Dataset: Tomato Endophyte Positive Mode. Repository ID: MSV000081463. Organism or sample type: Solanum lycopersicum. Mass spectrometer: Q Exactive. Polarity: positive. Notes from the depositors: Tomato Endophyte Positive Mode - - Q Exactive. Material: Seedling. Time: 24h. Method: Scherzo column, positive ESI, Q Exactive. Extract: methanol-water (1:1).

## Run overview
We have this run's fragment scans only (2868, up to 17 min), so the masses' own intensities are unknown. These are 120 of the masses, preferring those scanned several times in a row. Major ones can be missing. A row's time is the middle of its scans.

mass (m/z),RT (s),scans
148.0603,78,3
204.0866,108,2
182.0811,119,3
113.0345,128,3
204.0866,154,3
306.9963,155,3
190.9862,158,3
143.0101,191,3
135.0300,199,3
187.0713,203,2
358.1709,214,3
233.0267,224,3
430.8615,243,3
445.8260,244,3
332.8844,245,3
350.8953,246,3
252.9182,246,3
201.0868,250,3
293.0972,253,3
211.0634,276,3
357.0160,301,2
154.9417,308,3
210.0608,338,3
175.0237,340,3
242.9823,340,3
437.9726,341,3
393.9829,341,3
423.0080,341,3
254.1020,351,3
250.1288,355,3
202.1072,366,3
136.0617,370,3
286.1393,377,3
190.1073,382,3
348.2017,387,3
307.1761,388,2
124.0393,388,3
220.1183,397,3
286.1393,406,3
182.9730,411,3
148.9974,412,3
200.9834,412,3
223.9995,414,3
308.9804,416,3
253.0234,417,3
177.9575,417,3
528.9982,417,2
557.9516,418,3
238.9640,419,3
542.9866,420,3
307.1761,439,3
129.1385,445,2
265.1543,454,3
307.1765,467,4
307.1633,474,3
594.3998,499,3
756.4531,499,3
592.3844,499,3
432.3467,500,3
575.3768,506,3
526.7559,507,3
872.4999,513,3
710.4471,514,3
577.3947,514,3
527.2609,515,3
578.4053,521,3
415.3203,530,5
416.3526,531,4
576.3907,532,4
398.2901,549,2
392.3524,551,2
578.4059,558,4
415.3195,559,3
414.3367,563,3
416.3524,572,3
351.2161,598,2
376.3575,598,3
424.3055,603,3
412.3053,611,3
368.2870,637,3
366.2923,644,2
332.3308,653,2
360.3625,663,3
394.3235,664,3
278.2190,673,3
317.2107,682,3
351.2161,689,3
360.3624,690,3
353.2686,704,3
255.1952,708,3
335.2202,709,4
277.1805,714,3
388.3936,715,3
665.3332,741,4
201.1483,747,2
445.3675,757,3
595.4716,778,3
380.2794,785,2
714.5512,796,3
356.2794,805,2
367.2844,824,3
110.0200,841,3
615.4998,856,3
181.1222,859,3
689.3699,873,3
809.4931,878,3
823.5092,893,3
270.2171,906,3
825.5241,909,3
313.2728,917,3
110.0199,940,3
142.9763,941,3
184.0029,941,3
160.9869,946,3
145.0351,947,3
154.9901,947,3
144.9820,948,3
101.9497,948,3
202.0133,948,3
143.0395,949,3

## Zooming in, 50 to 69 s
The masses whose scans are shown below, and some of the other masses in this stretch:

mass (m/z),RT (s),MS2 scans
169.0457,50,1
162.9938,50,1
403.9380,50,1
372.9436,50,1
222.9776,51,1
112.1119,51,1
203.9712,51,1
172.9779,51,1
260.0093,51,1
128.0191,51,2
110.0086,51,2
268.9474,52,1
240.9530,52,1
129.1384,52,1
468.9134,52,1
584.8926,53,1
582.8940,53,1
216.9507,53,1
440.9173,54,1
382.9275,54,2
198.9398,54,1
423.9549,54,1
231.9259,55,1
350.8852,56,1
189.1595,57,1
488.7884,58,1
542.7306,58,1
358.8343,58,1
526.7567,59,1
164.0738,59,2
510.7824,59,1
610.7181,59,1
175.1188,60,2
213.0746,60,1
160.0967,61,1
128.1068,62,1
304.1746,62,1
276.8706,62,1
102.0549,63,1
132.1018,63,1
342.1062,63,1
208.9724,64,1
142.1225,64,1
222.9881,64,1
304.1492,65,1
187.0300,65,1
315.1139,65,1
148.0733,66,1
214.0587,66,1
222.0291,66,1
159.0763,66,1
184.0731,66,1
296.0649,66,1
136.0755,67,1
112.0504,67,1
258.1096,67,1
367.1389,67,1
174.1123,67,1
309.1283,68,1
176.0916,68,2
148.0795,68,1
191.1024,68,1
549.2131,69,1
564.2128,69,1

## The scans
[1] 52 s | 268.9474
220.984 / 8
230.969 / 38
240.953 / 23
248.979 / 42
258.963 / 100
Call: Reads as inorganic or metal-containing ion.

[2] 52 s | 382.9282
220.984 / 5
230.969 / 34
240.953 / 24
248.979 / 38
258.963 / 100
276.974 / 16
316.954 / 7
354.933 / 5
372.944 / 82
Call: Reads as inorganic or metal-containing ion.

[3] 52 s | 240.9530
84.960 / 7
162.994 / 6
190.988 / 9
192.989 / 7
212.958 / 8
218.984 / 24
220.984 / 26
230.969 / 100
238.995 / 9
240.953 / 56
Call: Reads as inorganic or metal-containing ion.

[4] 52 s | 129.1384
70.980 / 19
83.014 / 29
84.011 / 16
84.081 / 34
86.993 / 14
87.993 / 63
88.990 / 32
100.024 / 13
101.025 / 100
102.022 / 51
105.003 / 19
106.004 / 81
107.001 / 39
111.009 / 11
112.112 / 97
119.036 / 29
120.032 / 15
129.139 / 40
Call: C7H17N2+; most likely C7H16N2 as [M+H]+. No structure assigned. Some main peaks are unassigned, so the spectrum may be mixed.

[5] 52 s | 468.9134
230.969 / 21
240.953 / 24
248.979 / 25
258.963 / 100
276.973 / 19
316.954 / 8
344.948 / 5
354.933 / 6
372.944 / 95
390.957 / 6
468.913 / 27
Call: Reads as inorganic or metal-containing ion.

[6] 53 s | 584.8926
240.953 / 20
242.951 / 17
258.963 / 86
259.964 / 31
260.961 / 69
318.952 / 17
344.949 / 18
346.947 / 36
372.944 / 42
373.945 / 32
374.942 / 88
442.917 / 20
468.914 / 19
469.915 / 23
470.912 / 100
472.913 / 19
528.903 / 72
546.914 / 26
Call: Reads as inorganic or metal-containing ion.

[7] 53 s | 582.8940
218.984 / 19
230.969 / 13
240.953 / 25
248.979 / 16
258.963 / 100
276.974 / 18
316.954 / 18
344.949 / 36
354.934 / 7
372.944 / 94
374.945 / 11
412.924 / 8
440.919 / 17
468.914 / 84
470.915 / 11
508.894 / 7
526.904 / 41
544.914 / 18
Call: Reads as inorganic or metal-containing ion.

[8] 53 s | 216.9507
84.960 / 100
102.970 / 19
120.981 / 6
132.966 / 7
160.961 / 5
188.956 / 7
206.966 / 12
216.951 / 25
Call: Reads as inorganic or metal-containing ion.

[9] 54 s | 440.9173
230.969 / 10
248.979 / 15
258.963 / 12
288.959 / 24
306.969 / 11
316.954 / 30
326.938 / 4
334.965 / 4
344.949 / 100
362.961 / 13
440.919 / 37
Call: Reads as inorganic or metal-containing ion.

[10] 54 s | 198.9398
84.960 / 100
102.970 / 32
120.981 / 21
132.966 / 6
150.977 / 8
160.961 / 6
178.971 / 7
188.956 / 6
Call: Reads as inorganic or metal-containing ion.

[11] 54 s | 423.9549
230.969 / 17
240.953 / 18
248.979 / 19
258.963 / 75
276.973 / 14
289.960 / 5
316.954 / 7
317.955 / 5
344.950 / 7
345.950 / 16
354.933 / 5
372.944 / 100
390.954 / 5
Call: Reads as inorganic or metal-containing ion.

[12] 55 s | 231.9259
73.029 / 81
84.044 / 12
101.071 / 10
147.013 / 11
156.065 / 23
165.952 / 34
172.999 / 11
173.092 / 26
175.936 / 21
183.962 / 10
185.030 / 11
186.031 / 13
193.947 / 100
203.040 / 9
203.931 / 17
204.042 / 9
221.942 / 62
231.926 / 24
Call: Reads as inorganic or metal-containing ion. A better scan would help confirm this.

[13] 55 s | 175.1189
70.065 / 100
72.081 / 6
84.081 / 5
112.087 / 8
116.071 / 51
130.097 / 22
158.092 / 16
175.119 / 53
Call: [M+H]+ of C6H14N4O2, probably Arginine, NC(N)=NCCCC(N)C(=O)O. Likely class: Carboxylic acids and derivatives.
Chance of each structure for C6H14N4O2 [M+H]+: Arginine, NC(N)=NCCCC(N)C(=O)O 0.84; none of these 0.16
Annotated peaks: m/z 175.119 C6H15N4O2+ precursor; m/z 158.092 C6H12N3O2+; m/z 130.097 C5H12N3O+; m/z 116.071 C5H10NO2+ from *CCCC(N)C(=O)O; m/z 112.087 C5H10N3+; m/z 84.081 C5H10N+; m/z 72.081 C4H10N+; m/z 70.065 C4H8N+

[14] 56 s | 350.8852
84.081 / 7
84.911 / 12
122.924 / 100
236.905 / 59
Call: Reads as inorganic or metal-containing ion. A better scan would help confirm this.

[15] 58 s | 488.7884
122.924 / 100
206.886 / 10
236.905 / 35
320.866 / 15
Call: Reads as inorganic or metal-containing ion.

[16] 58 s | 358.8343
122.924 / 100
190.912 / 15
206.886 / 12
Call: Reads as inorganic or metal-containing ion.

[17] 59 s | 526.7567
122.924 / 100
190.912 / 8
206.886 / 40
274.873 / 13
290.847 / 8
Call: Reads as inorganic or metal-containing ion.

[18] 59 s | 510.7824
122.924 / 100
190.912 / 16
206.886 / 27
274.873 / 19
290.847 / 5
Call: Reads as inorganic or metal-containing ion.

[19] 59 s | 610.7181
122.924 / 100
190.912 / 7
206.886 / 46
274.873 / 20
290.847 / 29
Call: Reads as inorganic or metal-containing ion.

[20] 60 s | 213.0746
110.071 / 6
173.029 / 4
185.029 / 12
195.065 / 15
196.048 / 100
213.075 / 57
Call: Comes out with scan 13, and together they fit one molecule, C6H14N4O2, as [M+H]+ there and [M+K]+ here. Without that clue: C9H10N4NaO+; most likely C9H10N4O as [M+Na]+. No structure assigned. A better scan would help confirm this.
Annotated peaks: m/z 213.075 C9H10N4NaO+ precursor; m/z 196.048 C9H7N3NaO+; m/z 195.065 C9H8N4Na+; m/z 110.071 C5H8N3+

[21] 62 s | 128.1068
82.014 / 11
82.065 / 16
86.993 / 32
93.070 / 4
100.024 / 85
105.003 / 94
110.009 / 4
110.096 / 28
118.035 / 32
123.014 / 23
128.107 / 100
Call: The ion is C7H14NO+. Some main peaks are unassigned, so the spectrum may be mixed.

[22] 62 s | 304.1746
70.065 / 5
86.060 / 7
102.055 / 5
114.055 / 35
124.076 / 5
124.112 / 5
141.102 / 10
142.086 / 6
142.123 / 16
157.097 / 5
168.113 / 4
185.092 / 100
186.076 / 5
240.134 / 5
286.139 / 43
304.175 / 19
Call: Best ion formula, uncertain: C14H26NO6+. The call may need more than this one scan.

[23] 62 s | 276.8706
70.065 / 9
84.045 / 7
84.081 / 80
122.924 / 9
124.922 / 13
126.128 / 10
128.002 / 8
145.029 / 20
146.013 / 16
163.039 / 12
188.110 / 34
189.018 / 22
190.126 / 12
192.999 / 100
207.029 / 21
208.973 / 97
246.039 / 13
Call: Reads as inorganic or metal-containing ion. A better scan would help confirm this.

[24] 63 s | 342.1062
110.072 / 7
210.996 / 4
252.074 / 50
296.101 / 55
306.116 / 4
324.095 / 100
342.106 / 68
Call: Tentatively Nicotianamine, NC(CCNC(CCN1CCC1C(=O)O)C(=O)O)C(=O)O (C12H21N3O6, [M+K]+). Likely class: Carboxylic acids and derivatives. This ion alone may not settle the call.
Annotated peaks: m/z 342.106 C12H21KN3O6+ precursor; m/z 324.095 C12H19KN3O5+; m/z 296.101 C11H19KN3O4+; m/z 252.074 C9H15KN3O3+; m/z 110.072 C5H8N3+

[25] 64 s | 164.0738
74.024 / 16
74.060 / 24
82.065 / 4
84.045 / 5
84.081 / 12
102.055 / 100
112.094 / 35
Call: [M]+ of C6H14NO2S, probably S-methylmethionine, C[S+](C)CCC(N)C(=O)O. Likely class: Carboxylic acids and derivatives.
Chance of each structure for C6H14NO2S [M]+: S-methylmethionine, C[S+](C)CCC(N)C(=O)O 0.88; none of these 0.12
Annotated peaks: m/z 102.055 C4H8NO2+ from *CCC(N)C(=O)O; m/z 84.081 C5H10N+; m/z 84.045 C4H6NO+; m/z 82.065 C5H8N+; m/z 74.060 C3H8NO+; m/z 74.024 C2H4NO2+

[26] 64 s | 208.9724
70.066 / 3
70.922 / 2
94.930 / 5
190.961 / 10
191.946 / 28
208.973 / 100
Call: Reads as inorganic or metal-containing ion.

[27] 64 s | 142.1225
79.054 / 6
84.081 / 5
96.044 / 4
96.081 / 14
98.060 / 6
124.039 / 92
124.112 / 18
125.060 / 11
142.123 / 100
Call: C8H16NO+; most likely C8H15NO as [M+H]+. No structure assigned.

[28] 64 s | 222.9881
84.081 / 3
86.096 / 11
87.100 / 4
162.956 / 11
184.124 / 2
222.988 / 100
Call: Best structure, with high confidence: 2-Chloro-4-nitrobenzamide, NC(=O)c1ccc([N+](=O)[O-])cc1Cl (C7H5ClN2O3, [M+Na]+).

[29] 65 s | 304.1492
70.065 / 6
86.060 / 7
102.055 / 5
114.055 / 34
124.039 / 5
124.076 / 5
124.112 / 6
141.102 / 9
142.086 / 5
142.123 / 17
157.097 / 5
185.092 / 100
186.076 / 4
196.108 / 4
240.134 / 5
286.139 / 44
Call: Comes out with scan 24, and together they fit one molecule, C12H21N3O6, as [M+K]+ there and [M+H]+ here. [M+H]+ of C12H21N3O6, probably Nicotianamine, NC(CCNC(CCN1CCC1C(=O)O)C(=O)O)C(=O)O. Likely class: Carboxylic acids and derivatives.
Chance of each structure for C12H21N3O6 [M+H]+: Nicotianamine, NC(CCNC(CCN1CCC1C(=O)O)C(=O)O)C(=O)O 0.74; none of these 0.26
Annotated peaks: m/z 286.139 C12H20N3O5+; m/z 240.134 C11H18N3O3+; m/z 196.108 C9H14N3O2+; m/z 186.076 C8H12NO4+ from *C(CCN1CCC1C(=O)O)C(=O)O; m/z 185.092 C8H13N2O3+; m/z 157.097 C7H13N2O2+; m/z 142.123 C8H16NO+; m/z 142.086 C7H12NO2+; m/z 141.102 C7H13N2O+; m/z 124.112 C8H14N+; m/z 124.076 C7H10NO+; m/z 124.039 C6H6NO2+; m/z 114.055 C5H8NO2+ from *CN1CCC1C(=O)O; m/z 102.055 C4H8NO2+; m/z 86.060 C4H8NO+; m/z 70.065 C4H8N+

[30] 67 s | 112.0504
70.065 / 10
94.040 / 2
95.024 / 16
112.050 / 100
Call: C4H6N3O+; most likely C4H5N3O as [M+H]+. No structure assigned. Likely class: Diazines.
Chance of each structure for C4H5N3O [M+H]+: Cytosine, N=c1ccnc(O)[nH]1 0.32; Isocytosine, Nc1nc(=O)cc[nH]1 0.12; none of these 0.56
Annotated peaks: m/z 112.050 C4H6N3O+ precursor; m/z 95.024 C4H3N2O+; m/z 94.040 C4H4N3+

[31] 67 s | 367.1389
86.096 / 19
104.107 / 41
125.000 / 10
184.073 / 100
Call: The ion is C10H29N2O8P2+. This ion alone may not settle the call.
Annotated peaks: m/z 184.073 C5H15NO4P+; m/z 125.000 C2H6O4P+; m/z 104.107 C5H14NO+; m/z 86.096 C5H12N+

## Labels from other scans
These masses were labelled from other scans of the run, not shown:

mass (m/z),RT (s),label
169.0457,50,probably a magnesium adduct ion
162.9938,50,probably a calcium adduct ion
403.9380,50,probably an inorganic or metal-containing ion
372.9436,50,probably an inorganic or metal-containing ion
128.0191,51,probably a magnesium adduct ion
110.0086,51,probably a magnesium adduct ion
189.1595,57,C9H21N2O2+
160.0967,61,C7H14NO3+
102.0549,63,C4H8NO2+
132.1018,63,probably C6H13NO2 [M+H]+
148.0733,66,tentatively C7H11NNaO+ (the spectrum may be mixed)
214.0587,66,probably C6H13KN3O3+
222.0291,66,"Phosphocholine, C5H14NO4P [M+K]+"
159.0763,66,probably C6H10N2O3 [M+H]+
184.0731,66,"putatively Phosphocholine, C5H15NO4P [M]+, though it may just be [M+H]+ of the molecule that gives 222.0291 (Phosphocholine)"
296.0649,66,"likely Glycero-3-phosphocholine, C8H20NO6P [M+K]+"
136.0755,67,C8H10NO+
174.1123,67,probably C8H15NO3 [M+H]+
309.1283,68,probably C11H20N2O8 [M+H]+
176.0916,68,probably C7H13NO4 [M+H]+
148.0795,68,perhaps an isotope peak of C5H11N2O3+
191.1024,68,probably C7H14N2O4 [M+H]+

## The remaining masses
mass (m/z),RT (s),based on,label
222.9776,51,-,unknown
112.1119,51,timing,probably [M+H-NH3]+ of the molecule that gives 129.1384 (C7H16N2)
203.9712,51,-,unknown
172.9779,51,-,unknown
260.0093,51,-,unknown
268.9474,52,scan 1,probably an inorganic or metal-containing ion
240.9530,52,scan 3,probably an inorganic or metal-containing ion
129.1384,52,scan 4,probably C7H16N2 [M+H]+ (the spectrum may be mixed)
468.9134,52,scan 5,probably an inorganic or metal-containing ion
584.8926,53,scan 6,probably an inorganic or metal-containing ion
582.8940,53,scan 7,probably an inorganic or metal-containing ion
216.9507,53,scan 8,probably an inorganic or metal-containing ion
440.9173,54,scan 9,probably an inorganic or metal-containing ion
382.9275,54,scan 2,probably an inorganic or metal-containing ion
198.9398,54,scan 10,probably an inorganic or metal-containing ion
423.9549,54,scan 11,probably an inorganic or metal-containing ion
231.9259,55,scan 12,probably an inorganic or metal-containing ion
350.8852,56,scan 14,probably an inorganic or metal-containing ion
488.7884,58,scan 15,probably an inorganic or metal-containing ion
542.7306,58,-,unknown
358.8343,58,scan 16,probably an inorganic or metal-containing ion
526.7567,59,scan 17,probably an inorganic or metal-containing ion
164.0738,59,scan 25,"likely S-methylmethionine, C6H14NO2S [M]+"
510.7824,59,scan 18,probably an inorganic or metal-containing ion
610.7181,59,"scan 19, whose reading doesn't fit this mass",unknown
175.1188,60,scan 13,"likely Arginine, C6H14N4O2 [M+H]+"
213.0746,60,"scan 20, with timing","probably C9H10N4O [M+Na]+, though it may just be [M+K]+ of the molecule that gives 175.1188 (likely Arginine)"
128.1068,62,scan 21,probably C7H14NO+ (the spectrum may be mixed)
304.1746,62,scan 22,tentatively C14H26NO6+
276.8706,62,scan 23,probably an inorganic or metal-containing ion
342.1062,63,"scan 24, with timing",probably [M+K]+ of the molecule that gives 304.1492 (likely Nicotianamine)
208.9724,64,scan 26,probably an inorganic or metal-containing ion
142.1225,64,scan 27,probably C8H15NO [M+H]+
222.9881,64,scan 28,"likely 2-Chloro-4-nitrobenzamide, C7H5ClN2O3 [M+Na]+"
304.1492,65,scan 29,"likely Nicotianamine, C12H21N3O6 [M+H]+"
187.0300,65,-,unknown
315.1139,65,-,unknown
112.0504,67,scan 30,probably C4H5N3O [M+H]+
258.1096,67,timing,probably [M+H]+ of the molecule that gives 296.0649 (likely Glycero-3-phosphocholine)
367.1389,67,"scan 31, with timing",probably [2M+H]+ of the molecule that gives 222.0291 (Phosphocholine)
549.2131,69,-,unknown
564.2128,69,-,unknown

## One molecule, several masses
- At 52 s, 2 masses probably come from one molecule, C7H16N2: 129.1384 [M+H]+ and 112.1119 [M+H-NH3]+.
- At 65 s, 2 masses probably come from one molecule, likely Nicotianamine (C12H21N3O6): 304.1492 [M+H]+ and 342.1062 [M+K]+.
- At 66 s, 2 masses probably come from one molecule, Phosphocholine (C5H14NO4P): 222.0291 [M+K]+ and 367.1389 [2M+H]+.
- At 66 s, 2 masses probably come from one molecule, likely Glycero-3-phosphocholine (C8H20NO6P): 296.0649 [M+K]+ and 258.1096 [M+H]+.